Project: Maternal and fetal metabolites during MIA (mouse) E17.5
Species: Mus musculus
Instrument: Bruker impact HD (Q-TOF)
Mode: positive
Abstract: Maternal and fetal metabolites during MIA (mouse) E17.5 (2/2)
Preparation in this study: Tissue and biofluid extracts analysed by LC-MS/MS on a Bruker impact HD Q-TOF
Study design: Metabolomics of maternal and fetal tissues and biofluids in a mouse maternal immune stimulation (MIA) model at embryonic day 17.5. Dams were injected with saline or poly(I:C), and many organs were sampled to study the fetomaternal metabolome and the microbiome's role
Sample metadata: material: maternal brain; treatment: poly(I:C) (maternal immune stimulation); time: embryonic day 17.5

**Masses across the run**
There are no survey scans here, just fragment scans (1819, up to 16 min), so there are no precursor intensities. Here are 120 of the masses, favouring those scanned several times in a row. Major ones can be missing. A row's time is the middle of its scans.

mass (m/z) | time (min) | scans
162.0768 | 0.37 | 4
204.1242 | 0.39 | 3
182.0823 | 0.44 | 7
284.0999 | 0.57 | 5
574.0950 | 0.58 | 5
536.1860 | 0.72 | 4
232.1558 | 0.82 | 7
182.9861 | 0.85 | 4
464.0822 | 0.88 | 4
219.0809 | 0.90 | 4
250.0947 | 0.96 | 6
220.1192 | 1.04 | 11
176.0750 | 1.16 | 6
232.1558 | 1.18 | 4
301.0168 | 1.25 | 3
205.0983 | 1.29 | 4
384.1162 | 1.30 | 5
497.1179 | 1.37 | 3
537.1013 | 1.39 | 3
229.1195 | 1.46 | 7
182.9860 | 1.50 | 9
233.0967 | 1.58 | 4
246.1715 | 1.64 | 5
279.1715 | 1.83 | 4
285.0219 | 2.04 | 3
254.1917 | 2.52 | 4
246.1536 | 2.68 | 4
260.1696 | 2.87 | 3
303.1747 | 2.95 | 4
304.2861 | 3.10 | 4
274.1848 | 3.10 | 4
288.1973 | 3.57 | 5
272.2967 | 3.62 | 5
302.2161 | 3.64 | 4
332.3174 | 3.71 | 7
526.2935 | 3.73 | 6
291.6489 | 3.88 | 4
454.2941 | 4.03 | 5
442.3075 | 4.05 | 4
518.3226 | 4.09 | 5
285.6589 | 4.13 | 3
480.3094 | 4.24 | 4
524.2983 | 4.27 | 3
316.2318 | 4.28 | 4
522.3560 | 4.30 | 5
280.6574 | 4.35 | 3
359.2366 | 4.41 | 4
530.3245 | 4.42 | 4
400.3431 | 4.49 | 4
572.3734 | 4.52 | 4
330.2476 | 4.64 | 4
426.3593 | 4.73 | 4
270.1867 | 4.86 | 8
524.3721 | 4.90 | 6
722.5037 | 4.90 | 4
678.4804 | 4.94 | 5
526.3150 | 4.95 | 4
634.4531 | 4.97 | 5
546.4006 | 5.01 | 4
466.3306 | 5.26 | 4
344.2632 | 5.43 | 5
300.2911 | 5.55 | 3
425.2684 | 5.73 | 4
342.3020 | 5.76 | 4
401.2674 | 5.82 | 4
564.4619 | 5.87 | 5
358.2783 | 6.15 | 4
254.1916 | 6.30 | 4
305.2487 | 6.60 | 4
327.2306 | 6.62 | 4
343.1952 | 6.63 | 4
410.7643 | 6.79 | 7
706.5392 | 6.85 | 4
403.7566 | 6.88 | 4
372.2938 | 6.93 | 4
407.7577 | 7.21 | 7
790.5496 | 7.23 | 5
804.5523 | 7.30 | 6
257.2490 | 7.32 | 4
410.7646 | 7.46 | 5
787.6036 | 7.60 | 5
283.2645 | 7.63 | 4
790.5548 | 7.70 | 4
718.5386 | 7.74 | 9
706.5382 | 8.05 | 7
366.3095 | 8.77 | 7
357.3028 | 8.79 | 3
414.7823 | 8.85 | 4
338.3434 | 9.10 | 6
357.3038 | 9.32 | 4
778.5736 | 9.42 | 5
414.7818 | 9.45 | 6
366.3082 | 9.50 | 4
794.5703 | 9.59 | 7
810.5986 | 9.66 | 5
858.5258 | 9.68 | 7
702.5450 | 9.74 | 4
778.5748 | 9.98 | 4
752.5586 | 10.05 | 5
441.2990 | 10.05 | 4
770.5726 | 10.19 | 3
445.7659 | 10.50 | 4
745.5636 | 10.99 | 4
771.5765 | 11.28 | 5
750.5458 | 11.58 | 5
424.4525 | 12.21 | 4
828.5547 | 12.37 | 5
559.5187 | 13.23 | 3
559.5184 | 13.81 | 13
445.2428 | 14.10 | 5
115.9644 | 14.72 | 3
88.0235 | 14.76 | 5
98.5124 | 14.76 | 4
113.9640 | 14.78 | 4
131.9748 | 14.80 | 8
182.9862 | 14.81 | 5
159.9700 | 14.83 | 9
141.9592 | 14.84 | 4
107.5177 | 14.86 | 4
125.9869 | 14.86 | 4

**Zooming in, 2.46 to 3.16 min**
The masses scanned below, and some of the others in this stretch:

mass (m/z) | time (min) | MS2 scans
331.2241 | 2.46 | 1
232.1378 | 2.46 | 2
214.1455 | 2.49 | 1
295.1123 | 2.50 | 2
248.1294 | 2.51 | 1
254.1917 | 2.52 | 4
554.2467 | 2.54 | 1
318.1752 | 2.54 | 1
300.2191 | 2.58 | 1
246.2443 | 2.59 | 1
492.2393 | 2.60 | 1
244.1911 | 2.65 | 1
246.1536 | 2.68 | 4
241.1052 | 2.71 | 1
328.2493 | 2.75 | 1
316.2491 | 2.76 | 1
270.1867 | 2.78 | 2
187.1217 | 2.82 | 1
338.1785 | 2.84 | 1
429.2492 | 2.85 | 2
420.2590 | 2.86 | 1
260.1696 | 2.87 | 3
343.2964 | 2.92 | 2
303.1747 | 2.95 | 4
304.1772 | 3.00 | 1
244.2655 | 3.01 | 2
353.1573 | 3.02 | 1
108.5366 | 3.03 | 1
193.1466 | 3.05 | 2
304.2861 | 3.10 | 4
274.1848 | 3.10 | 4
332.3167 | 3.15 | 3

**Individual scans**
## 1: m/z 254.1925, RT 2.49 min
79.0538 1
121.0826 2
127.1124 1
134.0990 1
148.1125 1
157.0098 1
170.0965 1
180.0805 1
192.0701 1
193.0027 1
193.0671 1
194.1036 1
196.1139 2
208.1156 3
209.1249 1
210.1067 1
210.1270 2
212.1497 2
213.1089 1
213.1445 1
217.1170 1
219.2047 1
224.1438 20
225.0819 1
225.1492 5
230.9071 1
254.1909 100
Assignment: Best ion formula, uncertain: C18H24N+. A better scan would help confirm this.
Peak formulas, by exact mass:
254.1909 = precursor
224.1438 = C16H18N+
210.1270 = C15H16N+
148.1125 = C10H14N+
79.0538 = C6H7+

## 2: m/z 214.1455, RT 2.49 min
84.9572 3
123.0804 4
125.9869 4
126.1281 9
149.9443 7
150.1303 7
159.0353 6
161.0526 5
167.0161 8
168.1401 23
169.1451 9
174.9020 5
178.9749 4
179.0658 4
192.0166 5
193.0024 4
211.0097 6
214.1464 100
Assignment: Mass differences fit CH2O2 to 168.1401. Fragments with one fitting formula: 126.1281 C8H16N+.

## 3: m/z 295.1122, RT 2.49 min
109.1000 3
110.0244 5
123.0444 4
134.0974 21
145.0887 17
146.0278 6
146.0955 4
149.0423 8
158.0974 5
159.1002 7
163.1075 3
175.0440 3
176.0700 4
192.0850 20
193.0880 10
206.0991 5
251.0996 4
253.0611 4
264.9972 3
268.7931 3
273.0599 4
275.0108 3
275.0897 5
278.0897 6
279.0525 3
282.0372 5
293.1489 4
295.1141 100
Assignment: Tentative formulas, best first: C14H19N2O3S+ 0.58. If right, neutral C14H18N2O3S, [M+H]+. Assuming C14H19N2O3S+: fragment formulas: 206.0991 C12H16NS+, 192.0850 C11H14NS+, 176.0700 C10H10NO2+, 163.1075 C6H15N2O3+, 158.0974 C11H12N+, 149.0423 C9H9S+, 146.0955 C10H12N+, 146.0278 C5H8NO2S+, 134.0974 C9H12N+, 123.0444 C7H7O2+, 110.0244 C5H4NO2+.

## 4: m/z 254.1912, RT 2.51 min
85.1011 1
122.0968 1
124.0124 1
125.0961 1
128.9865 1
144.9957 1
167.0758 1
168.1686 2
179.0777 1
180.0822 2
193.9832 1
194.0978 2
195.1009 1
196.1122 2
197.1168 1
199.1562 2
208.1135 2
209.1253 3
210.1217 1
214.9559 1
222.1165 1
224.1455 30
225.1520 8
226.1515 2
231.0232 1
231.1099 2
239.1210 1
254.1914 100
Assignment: Best ion formula, uncertain: C18H24N+. A better scan would help confirm this.

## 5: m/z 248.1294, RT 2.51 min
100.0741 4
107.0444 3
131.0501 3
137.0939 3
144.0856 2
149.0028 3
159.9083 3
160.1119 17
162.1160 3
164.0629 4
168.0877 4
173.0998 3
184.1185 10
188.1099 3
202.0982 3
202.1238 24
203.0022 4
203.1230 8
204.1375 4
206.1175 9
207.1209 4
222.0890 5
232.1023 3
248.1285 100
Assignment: Best ion formula, uncertain: C14H18NO3+.

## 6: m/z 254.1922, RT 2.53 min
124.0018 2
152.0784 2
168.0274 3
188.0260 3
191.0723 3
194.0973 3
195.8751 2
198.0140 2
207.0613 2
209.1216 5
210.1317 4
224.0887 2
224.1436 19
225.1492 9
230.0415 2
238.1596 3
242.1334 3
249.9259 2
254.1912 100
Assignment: Best ion formula, uncertain: C18H24N+. A better scan would help confirm this.

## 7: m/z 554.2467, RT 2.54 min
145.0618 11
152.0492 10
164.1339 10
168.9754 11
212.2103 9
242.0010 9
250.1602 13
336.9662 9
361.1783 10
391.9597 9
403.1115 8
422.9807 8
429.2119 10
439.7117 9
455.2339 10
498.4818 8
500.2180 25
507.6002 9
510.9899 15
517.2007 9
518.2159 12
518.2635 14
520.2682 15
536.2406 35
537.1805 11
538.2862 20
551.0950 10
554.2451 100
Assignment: No annotation.

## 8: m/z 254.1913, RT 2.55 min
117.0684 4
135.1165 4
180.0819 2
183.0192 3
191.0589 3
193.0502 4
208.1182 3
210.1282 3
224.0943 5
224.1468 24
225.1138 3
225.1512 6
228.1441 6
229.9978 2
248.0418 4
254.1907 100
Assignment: Composition C18H24N+; not identified further. A better scan would help confirm this.

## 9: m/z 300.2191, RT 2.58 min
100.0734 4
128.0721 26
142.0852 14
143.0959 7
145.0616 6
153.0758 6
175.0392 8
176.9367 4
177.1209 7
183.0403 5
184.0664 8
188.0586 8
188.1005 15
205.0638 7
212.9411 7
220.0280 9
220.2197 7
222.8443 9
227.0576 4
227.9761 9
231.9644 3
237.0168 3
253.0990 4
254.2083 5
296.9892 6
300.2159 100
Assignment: Best ion formula, uncertain: C16H30NO4+. A better scan would help confirm this.

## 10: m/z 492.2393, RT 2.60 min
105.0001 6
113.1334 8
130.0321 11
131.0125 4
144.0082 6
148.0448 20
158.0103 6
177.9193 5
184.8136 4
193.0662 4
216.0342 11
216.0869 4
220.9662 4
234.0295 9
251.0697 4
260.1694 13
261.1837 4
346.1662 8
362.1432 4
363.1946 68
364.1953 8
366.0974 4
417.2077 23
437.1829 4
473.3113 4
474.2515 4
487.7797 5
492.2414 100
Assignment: Likely formula C21H37N3O8S ([M+H]+, ion C21H38N3O8S+). Likely class: Carboxylic acids and derivatives.
Peak formulas, by exact mass:
492.2414 = precursor
417.2077 = C19H33N2O6S+
366.0974 = C12H20N3O8S+
363.1946 = C16H31N2O5S+
362.1432 = C19H24NO4S+
260.1694 = C13H26NO2S+
216.0869 = C9H14NO5+
216.0342 = C11H8N2OS+•
130.0321 = C5H8NOS+
113.1334 = C8H17+
105.0001 = C3H5O2S+

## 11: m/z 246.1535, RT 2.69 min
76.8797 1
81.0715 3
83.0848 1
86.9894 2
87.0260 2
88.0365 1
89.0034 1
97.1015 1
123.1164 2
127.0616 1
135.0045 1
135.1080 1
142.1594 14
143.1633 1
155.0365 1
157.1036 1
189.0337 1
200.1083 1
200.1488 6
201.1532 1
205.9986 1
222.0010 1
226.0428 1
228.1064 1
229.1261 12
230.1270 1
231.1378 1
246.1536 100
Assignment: Tentatively 2-octyl-1,3-thiazolidine-4-carboxylic acid, CCCCCCCCC1NC(C(=O)O)CS1 or a related isomer (C12H23NO2S, [M+H]+). Likely class: Carboxylic acids and derivatives.
Chance of each structure for C12H23NO2S [M+H]+:
2-octyl-1,3-thiazolidine-4-carboxylic acid, CCCCCCCCC1NC(C(=O)O)CS1 39%
something else 61%
Peak formulas, by exact mass:
246.1536 = precursor
229.1261 = C12H21O2S+
157.1036 = C9H17S+
142.1594 = C9H20N+
123.1164 = C9H15+
97.1015 = C7H13+
87.0260 = C4H7S+
86.9894 = C3H3OS+
83.0848 = C6H11+

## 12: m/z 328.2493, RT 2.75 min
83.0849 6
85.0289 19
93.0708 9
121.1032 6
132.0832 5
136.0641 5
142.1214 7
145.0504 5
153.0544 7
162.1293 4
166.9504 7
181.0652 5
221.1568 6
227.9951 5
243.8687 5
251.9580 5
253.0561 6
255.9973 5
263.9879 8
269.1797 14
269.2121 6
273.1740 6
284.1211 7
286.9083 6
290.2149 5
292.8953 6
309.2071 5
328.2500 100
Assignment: Best ion formula, uncertain: C18H34NO4+.

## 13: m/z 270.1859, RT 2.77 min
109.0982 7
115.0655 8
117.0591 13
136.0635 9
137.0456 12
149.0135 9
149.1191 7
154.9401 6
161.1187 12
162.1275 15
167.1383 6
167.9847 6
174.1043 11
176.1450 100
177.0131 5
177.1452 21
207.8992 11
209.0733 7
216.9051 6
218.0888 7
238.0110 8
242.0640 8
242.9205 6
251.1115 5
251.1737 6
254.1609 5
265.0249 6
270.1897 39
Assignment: Likely formula C18H23NO ([M+H]+, ion C18H24NO+).

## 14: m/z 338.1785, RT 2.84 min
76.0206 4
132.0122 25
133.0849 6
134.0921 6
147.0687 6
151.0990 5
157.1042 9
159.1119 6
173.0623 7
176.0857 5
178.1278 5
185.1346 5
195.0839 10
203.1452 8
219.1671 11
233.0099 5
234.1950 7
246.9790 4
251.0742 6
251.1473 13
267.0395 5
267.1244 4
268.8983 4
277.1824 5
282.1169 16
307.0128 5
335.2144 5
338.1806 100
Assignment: Mass differences fit C4H8 to 282.1169. Tentative formulas, best first: C18H28NO3S+ 0.41.

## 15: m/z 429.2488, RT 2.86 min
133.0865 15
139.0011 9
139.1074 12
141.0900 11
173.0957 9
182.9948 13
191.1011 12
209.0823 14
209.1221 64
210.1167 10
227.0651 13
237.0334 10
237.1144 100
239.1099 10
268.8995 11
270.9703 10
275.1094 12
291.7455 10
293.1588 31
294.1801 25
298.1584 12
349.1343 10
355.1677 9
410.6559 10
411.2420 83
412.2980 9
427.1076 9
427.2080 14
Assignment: Composition C22H37O8+; not identified further. A better scan would help confirm this.

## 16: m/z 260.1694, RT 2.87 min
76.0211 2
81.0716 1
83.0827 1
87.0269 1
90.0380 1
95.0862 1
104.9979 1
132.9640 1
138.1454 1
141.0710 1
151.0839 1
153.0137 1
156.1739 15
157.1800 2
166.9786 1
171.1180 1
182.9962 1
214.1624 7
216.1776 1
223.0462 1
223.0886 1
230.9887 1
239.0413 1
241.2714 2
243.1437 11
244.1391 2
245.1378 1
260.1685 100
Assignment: Likely formula C13H25NO2S ([M+H]+, ion C13H26NO2S+). Likely class: Carboxylic acids and derivatives.
Chance of each structure for C13H25NO2S [M+H]+:
CCCCCC=CCCCNC(CS)C(=O)O 23%
2-nonyl-1,3-thiazolidine-4-carboxylic acid, CCCCCCCCCC1NC(C(=O)O)CS1 5%
something else 72%
Peak formulas, by exact mass:
260.1685 = precursor
216.1776 = C12H26NS+
214.1624 = C12H24NS+
156.1739 = C10H22N+
95.0862 = C7H11+
90.0380 = C3H8NS+
87.0269 = C4H7S+
76.0211 = C2H6NS+

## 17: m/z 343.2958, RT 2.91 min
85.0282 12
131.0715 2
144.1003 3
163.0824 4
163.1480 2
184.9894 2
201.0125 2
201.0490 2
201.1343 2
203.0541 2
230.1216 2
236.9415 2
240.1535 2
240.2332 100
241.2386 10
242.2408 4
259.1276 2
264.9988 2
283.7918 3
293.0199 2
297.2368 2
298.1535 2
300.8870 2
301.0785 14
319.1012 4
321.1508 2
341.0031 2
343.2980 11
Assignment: Composition C19H39N2O3+; not identified further. Likely class: Carboxylic acids and derivatives. A better scan would help confirm this.
Peak formulas, by exact mass:
343.2980 = precursor
240.2332 = C15H30NO+
85.0282 = C4H5O2+

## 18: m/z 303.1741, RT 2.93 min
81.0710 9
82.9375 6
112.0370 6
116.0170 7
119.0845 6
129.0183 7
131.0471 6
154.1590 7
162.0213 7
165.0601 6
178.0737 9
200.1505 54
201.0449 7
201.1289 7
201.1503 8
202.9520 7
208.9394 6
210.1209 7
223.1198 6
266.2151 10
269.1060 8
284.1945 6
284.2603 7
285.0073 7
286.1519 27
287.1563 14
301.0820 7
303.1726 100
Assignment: Best ion formula, uncertain: C14H27N2O3S+.

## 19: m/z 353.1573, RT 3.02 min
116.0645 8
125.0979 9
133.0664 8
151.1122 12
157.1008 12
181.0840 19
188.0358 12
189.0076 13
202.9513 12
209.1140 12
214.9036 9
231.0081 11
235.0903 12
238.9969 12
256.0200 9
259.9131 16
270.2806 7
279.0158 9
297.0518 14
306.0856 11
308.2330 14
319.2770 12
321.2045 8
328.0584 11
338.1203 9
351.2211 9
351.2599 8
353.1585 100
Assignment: Fragments with one fitting formula: 157.1008 C12H13+, 151.1122 C10H15O+.

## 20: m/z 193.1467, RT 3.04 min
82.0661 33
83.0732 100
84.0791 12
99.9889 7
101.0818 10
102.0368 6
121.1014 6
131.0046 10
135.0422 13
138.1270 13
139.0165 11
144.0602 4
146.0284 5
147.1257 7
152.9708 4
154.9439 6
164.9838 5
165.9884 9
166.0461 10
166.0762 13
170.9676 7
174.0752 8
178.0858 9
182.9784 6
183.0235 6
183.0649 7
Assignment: Fragments with one fitting formula: 121.1014 C9H13+, 82.0661 C5H8N+.

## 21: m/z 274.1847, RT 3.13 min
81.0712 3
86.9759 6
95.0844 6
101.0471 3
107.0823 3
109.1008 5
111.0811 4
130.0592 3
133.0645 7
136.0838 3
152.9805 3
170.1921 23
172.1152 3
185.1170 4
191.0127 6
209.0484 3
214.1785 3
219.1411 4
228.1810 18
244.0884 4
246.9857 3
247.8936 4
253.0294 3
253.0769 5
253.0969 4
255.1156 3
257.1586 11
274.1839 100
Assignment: Best ion formula, uncertain: C14H28NO2S+. A better scan would help confirm this.

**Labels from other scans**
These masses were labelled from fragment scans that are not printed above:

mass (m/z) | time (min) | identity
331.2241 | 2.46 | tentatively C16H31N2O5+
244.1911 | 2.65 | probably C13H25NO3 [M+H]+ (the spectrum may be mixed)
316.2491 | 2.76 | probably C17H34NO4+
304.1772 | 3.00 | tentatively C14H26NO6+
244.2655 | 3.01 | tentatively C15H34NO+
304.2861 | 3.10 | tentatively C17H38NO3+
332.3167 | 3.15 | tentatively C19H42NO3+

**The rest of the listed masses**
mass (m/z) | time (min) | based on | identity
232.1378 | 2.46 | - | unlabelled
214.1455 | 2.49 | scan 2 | unlabelled
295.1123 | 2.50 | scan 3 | unlabelled
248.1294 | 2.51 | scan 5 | tentatively C14H18NO3+
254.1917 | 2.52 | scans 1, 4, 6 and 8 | tentatively C18H24N+
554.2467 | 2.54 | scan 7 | unlabelled
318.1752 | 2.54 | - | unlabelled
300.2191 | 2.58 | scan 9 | tentatively C16H30NO4+
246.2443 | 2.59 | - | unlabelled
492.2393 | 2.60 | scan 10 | probably C21H37N3O8S [M+H]+
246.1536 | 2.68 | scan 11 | tentatively 2-octyl-1,3-thiazolidine-4-carboxylic acid or an isomer, C12H23NO2S [M+H]+
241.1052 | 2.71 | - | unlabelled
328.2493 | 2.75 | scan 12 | tentatively C18H34NO4+
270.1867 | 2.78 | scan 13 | probably C18H23NO [M+H]+
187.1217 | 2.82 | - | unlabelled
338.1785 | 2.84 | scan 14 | unlabelled
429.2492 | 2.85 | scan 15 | probably C22H37O8+
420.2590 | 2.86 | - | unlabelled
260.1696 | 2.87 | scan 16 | probably C13H25NO2S [M+H]+
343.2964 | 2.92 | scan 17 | probably C19H39N2O3+
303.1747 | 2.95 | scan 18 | tentatively C14H27N2O3S+
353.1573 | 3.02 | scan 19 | unlabelled
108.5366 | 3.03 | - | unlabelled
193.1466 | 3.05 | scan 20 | unlabelled
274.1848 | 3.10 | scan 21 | tentatively C14H28NO2S+